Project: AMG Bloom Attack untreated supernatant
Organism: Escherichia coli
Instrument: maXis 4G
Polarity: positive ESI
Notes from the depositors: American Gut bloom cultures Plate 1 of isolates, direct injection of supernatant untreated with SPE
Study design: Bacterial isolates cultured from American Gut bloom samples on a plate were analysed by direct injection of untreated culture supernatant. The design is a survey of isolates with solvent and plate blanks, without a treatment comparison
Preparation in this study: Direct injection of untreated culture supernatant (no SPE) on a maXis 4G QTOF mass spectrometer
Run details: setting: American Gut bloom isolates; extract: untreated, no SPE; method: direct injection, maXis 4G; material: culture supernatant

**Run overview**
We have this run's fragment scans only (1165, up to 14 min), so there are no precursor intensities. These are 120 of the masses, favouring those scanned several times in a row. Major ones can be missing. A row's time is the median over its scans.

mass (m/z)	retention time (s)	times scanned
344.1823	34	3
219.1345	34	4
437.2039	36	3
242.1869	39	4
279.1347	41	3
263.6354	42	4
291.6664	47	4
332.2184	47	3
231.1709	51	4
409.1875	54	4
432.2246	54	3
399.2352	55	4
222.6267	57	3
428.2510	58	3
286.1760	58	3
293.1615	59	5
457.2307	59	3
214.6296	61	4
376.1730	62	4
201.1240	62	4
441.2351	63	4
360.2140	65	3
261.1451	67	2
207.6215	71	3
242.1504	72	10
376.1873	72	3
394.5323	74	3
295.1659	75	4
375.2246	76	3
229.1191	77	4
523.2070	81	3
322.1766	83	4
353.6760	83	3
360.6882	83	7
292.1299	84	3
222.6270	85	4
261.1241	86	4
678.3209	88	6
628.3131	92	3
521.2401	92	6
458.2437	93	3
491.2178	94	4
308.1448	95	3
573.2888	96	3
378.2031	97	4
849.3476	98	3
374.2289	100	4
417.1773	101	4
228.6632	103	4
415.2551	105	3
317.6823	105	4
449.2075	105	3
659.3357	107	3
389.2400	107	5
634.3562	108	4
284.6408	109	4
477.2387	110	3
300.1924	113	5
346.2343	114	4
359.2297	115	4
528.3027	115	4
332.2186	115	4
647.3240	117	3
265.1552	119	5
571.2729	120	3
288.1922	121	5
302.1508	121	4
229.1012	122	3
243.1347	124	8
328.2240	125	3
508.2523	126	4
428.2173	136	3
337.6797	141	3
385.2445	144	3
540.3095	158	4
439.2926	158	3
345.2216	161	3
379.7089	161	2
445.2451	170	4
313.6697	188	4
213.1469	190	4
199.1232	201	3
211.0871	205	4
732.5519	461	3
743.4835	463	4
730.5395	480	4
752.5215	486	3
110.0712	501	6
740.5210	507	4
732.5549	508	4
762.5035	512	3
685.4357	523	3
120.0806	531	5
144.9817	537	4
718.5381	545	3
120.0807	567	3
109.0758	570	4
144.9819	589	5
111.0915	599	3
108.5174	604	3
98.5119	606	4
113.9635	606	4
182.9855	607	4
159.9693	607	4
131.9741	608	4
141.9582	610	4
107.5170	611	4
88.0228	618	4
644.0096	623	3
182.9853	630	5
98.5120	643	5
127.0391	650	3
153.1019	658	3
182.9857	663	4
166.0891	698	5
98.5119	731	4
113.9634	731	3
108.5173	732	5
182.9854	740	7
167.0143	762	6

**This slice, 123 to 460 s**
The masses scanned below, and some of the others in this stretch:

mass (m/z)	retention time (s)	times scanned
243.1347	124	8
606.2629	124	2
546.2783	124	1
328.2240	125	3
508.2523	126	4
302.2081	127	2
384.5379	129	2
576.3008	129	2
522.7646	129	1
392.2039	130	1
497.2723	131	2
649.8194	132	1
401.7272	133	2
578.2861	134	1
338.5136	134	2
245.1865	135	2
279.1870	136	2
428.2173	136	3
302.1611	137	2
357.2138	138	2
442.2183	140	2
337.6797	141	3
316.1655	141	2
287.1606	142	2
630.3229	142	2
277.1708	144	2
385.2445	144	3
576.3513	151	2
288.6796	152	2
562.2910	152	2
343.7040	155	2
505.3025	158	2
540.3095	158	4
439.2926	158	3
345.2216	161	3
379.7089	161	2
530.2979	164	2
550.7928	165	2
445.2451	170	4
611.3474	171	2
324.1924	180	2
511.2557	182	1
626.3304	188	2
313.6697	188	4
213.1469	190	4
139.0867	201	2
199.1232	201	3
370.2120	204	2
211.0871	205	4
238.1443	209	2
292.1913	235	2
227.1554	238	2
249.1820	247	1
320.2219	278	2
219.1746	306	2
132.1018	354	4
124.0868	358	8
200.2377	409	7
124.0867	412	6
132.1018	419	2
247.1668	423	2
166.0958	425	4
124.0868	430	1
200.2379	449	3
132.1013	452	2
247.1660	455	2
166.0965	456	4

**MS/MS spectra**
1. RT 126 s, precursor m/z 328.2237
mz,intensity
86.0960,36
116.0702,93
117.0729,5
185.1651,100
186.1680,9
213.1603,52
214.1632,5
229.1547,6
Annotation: Likely formula C16H29N3O4 ([M+H]+, ion C16H30N3O4+). (p = 0.98).
Ranked candidates for C16H29N3O4 [M+H]+:
- Ile-Val-Pro, CCC(C)C(N)C(=O)NC(C(=O)N1CCCC1C(=O)O)C(C)C (10%)
- Val-Ile-Pro, CCC(C)C(NC(=O)C(N)C(C)C)C(=O)N1CCCC1C(=O)O (8%)
- Leu-Val-Pro, CC(C)CC(N)C(=O)NC(C(=O)N1CCCC1C(=O)O)C(C)C (6%)
- Val-Leu-Pro, CC(C)CC(NC(=O)C(N)C(C)C)C(=O)N1CCCC1C(=O)O (4%)
- something else (72%)
Peak formulas, by exact mass:
- 229.1547 C11H21N2O3+ (C5H9NO lost)
- 213.1603 C11H21N2O2+ (C5H9NO2 lost)
- 185.1651 C10H21N2O+ (C6H9NO3 lost)
- 116.0702 C5H10NO2+
- 86.0960 C5H12N+

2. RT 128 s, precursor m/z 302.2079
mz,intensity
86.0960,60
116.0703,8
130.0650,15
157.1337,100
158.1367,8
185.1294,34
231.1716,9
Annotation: Tentatively Ala-Ile-Val, CCC(C)C(NC(=O)C(C)N)C(=O)NC(C(=O)O)C(C)C or a related isomer (C14H27N3O4, [M+H]+). (p = 0.56).
Peak formulas, by exact mass:
- 157.1337 C8H17N2O+ (C6H11NO3 lost)
- 130.0650 C9H8N+
- 116.0703 C5H10NO2+ (C9H18N2O2 lost)
- 86.0960 C5H12N+

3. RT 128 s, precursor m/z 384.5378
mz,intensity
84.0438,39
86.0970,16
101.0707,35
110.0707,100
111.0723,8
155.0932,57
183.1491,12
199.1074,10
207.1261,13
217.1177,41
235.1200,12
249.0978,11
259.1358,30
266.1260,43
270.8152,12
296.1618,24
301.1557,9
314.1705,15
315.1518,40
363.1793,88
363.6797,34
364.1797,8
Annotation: Low-mass fragments fit 110.0707 C5H8N3+, 101.0707 C4H9N2O+, 86.0970 C5H12N+, 84.0438 C4H6NO+. Often a marker: 110.0707 (histidine immonium), 86.0970 (leucine or isoleucine immonium), 84.0438 (glutamate or glutamine fragment); isomers are possible.

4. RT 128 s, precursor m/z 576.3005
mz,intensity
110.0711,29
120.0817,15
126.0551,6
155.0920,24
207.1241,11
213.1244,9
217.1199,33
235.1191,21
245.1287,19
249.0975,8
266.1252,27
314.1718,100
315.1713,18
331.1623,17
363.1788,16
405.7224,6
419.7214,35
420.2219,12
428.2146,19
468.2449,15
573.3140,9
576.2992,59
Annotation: Low-mass fragments fit 155.0920 C6H11N4O+, 126.0551 C6H8NO2+, 110.0711 C5H8N3+. Often a marker: 110.0711 (histidine immonium); isomers are possible.

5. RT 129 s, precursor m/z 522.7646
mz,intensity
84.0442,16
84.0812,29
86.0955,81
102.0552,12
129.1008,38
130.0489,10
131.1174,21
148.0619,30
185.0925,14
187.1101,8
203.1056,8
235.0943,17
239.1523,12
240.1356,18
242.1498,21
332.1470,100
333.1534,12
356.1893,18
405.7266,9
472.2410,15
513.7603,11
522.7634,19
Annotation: Low-mass fragments fit 148.0619 C6H6N5+, 102.0552 C4H8NO2+, 84.0812 C5H10N+, 84.0442 C4H6NO+. Often a marker: 84.0812 (lysine or pipecolate immonium), 84.0442 (glutamate or glutamine fragment); isomers are possible.

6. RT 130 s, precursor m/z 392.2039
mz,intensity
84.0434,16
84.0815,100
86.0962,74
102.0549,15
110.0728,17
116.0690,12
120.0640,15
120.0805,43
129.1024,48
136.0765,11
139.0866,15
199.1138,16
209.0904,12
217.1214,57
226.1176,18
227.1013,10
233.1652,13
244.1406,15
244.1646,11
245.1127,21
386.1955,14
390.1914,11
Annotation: Low-mass fragments fit 139.0866 C7H11N2O+, 129.1024 C6H13N2O+, 120.0805 C8H10N+, 102.0549 C4H8NO2+, 86.0962 C5H12N+, 84.0815 C5H10N+. Often a marker: 120.0805 (phenylalanine immonium), 86.0962 (leucine or isoleucine immonium), 84.0815 (lysine or pipecolate immonium); isomers are possible.

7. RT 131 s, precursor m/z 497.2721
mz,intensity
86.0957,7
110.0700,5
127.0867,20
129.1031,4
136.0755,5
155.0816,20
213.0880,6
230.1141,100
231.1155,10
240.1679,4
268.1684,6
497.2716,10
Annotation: Tentatively CCC(C)C(NC(=O)C1CCCN1C(=O)CN)C(=O)N1CCCC1C(=O)NC(CC(N)=O)C(=O)O or a related isomer (C22H36N6O7, [M+H]+). (p = 0.52). Likely class: Polypeptides.
Peak formulas, by exact mass:
- 497.2716 C22H37N6O7+ precursor
- 230.1141 C9H16N3O4+
- 213.0880 C10H9N6+
- 155.0816 C7H11N2O2+
- 136.0755 C8H10NO+
- 129.1031 C6H13N2O+
- 127.0867 C6H11N2O+
- 86.0957 C5H12N+

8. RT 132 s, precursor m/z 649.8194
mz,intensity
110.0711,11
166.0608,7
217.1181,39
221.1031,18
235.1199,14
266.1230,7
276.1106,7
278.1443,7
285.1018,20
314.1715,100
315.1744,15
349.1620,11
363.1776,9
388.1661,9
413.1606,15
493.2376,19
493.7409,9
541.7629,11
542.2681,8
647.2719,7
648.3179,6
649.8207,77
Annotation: Low-mass fragments fit 110.0711 C5H8N3+.

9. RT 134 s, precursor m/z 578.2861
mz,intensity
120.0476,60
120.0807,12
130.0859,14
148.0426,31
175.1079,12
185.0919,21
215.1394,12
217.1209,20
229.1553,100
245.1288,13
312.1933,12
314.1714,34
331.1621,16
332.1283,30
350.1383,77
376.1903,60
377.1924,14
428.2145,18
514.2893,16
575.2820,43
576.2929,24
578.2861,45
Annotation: Likely formula C24H43N5O9S ([M+H]+, ion C24H44N5O9S+). (p = 0.84).
Ranked candidates for C24H43N5O9S [M+H]+:
- CC(C)CC(NC(=O)C1CCCN1C(=O)C(CCS(C)=O)NC(=O)C(NC(=O)C(N)C(C)O)C(C)O)C(=O)O (in silico) (7%)
- CCC(C)C(NC(=O)C1CCCN1C(=O)C(CCS(C)=O)NC(=O)C(NC(=O)C(N)C(C)O)C(C)O)C(=O)O (in silico) (3%)
- something else (90%)
Peak formulas, by exact mass:
- 578.2861 C24H44N5O9S+ precursor
- 428.2145 C18H30N5O7+ (C6H14O2S lost)
- 376.1903 C16H30N3O5S+
- 350.1383 C13H24N3O6S+
- 332.1283 C13H22N3O5S+
- 331.1621 C13H23N4O6+
- 314.1714 C14H24N3O5+
- 245.1288 C14H17N2O2+
- 229.1553 C11H21N2O3+
- 217.1209 C12H15N3O+•
- 215.1394 C10H19N2O3+
- 185.0919 C8H13N2O3+
- 175.1079 C7H15N2O3+
- 148.0426 C5H10NO2S+
- 130.0859 C6H12NO2+
- 120.0807 C8H10N+
- 120.0476 C4H10NOS+

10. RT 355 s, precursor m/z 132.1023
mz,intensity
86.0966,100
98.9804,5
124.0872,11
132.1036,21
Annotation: Likely formula C6H13NO2 ([M+H]+, ion C6H14NO2+). (p = 0.95). Likely class: Carboxylic acids and derivatives.
Peak formulas, by exact mass:
- 86.0966 C5H12N+ (CH2O2 lost)

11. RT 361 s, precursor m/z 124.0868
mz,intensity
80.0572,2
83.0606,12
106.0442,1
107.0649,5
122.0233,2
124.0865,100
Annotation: The ion is C6H10N3+. (p = 0.97).
Peak formulas, by exact mass:
- 124.0865 C6H10N3+ precursor
- 83.0606 C4H7N2+ (C2H3N lost)

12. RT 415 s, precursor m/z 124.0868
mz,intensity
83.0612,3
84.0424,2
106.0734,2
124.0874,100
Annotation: The ion is C6H10N3+. This scan alone may not settle the call.

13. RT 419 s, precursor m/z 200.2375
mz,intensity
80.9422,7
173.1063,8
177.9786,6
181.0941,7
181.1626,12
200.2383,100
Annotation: The ion is C13H30N+.

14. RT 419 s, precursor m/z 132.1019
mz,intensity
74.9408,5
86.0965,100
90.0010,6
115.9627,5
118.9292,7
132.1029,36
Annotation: Likely formula C6H13NO2 ([M+H]+, ion C6H14NO2+). (p = 0.95). Likely class: Carboxylic acids and derivatives.
Peak formulas, by exact mass:
- 132.1029 C6H14NO2+ precursor
- 86.0965 C5H12N+ (CH2O2 lost)

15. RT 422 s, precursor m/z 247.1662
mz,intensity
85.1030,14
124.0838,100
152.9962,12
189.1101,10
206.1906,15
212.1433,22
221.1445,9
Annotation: The ion is C12H19N6+. This scan alone may not settle the call. Some main peaks are unassigned, so the spectrum may be mixed.

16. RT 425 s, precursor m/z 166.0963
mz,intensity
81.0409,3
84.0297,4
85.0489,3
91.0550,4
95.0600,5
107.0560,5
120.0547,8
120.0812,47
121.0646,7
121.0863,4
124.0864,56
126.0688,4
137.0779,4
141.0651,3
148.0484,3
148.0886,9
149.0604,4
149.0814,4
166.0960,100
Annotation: Losses from the precursor: C2H2O to 124.0864, C2H6O to 120.0547. Low-mass fragments fit 124.0864 C6H10N3+, 121.0646 C8H9O+, 120.0812 C8H10N+, 95.0600 C5H7N2+. Often a marker: 120.0812 (phenylalanine immonium); isomers are possible.

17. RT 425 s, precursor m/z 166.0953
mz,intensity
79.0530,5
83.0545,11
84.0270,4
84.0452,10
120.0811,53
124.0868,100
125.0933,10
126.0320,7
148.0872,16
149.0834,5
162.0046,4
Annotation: Low-mass fragments fit 124.0868 C6H10N3+.

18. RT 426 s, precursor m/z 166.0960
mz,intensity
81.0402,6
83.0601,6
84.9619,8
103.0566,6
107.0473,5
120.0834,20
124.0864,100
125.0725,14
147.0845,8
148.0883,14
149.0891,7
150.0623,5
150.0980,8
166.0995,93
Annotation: Low-mass fragments fit 124.0864 C6H10N3+, 83.0601 C4H7N2+.

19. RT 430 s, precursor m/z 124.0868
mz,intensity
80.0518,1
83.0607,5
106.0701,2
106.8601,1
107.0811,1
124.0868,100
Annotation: The ion is C6H10N3+. (p = 0.92).
Peak formulas, by exact mass:
- 124.0868 C6H10N3+ precursor
- 83.0607 C4H7N2+ (C2H3N lost)

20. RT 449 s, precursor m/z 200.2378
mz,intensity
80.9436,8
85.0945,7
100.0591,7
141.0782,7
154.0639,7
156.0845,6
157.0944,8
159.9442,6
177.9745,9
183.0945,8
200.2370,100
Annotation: Ion formula probably C13H30N+.

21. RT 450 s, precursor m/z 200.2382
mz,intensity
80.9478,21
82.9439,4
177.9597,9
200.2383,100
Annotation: Ion formula probably C13H30N+.

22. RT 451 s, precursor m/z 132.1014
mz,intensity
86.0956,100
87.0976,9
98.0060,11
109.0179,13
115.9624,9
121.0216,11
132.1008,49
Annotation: Likely formula C6H13NO2 ([M+H]+, ion C6H14NO2+). This scan alone may not settle the call. (p = 0.71).
Ranked candidates for C6H13NO2 [M+H]+:
- Leucine, CC(C)CC(N)C(=O)O (41%)
- Isoleucine, CCC(C)C(N)C(=O)O (3%)
- something else (56%)
Peak formulas, by exact mass:
- 132.1008 C6H14NO2+ precursor
- 86.0956 C5H12N+ (CH2O2 lost)

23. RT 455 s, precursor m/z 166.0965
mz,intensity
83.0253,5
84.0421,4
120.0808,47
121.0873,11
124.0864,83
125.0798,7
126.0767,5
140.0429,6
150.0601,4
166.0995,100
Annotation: Losses from the precursor: C2H2O to 124.0864. Low-mass fragments fit 124.0864 C6H10N3+, 120.0808 C8H10N+. Often a marker: 120.0808 (phenylalanine immonium); isomers are possible.

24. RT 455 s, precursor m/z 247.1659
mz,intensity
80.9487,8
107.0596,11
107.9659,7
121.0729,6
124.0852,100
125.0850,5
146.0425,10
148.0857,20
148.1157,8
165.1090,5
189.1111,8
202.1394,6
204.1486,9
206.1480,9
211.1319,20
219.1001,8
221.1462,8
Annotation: Ion formula probably C11H23N2O4+.

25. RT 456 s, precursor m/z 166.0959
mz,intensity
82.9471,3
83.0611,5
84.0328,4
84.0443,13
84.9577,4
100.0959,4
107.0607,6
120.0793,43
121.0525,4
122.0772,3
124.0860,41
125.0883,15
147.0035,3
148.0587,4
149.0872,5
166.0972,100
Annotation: Losses from the precursor: C2H2O to 124.0860. Low-mass fragments fit 107.0607 C6H7N2+, 84.0443 C4H6NO+, 83.0611 C4H7N2+. Often a marker: 84.0443 (glutamate or glutamine fragment); isomers are possible.

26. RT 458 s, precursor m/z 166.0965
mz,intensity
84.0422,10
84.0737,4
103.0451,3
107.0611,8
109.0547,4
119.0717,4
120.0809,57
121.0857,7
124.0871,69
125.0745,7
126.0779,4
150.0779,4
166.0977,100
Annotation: Likely formula C8H11N3O ([M+H]+, ion C8H12N3O+). (p = 0.85).
Peak formulas, by exact mass:
- 166.0977 C8H12N3O+ precursor
- 124.0871 C6H10N3+ (C2H2O lost)
- 107.0611 C6H7N2+ (C2H5NO lost)

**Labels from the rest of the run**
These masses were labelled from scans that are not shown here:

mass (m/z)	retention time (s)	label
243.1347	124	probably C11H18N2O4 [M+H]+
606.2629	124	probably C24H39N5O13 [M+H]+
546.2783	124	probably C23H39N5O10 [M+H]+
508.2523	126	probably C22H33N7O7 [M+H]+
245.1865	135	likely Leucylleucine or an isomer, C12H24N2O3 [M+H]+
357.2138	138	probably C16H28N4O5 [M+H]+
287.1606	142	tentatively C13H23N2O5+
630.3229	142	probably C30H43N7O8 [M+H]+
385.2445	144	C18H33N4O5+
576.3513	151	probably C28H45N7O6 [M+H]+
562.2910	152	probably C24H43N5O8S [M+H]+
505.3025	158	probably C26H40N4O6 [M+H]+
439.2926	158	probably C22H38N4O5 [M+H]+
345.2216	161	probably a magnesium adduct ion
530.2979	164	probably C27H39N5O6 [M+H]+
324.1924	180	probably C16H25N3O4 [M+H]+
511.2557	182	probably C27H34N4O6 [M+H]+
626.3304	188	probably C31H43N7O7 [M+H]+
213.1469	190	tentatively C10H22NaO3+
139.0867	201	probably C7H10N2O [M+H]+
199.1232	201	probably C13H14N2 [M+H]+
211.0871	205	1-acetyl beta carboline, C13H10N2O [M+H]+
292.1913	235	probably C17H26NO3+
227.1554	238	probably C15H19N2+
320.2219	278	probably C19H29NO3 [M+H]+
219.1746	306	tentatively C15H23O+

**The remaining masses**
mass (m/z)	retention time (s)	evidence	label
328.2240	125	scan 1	probably C16H29N3O4 [M+H]+
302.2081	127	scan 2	tentatively Ala-Ile-Val or an isomer, C14H27N3O4 [M+H]+
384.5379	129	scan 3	unknown
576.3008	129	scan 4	unknown
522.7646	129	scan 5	unknown
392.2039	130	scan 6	unknown
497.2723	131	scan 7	tentatively CCC(C)C(NC(=O)C1CCCN1C(=O)CN)C(=O)N1CCCC1C(=O)NC(CC(N)=O)C(=O)O or an isomer, C22H36N6O7 [M+H]+
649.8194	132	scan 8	unknown
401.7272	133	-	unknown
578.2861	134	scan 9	probably C24H43N5O9S [M+H]+
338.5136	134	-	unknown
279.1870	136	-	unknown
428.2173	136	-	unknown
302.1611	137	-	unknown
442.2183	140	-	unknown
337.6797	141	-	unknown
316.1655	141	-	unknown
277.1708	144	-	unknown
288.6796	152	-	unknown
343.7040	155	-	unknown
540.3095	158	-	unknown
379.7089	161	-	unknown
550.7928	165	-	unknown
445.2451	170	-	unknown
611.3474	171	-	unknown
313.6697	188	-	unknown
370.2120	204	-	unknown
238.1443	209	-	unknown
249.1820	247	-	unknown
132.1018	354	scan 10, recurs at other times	probably C6H13NO2 [M+H]+ (perhaps background, or a peak's tail)
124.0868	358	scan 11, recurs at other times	C6H10N3+ (perhaps background, or a peak's tail)
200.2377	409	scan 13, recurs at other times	probably C13H30N+ (perhaps background, or a peak's tail)
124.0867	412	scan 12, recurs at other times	probably C6H10N3+ (perhaps background, or a peak's tail)
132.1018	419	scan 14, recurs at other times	probably C6H13NO2 [M+H]+ (perhaps background, or a peak's tail)
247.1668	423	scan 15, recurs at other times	probably C12H19N6+ (the spectrum may be mixed) (perhaps background, or a peak's tail)
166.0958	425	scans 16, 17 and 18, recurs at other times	unknown (perhaps background, or a peak's tail)
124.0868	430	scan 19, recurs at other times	C6H10N3+ (perhaps background, or a peak's tail)
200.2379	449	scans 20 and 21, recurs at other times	tentatively C13H30N+ (perhaps background, or a peak's tail)
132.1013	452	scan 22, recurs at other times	probably C6H13NO2 [M+H]+ (perhaps background, or a peak's tail)
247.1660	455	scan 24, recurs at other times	tentatively C11H23N2O4+ (perhaps background, or a peak's tail)
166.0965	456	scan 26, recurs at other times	probably C8H11N3O [M+H]+ (perhaps background, or a peak's tail)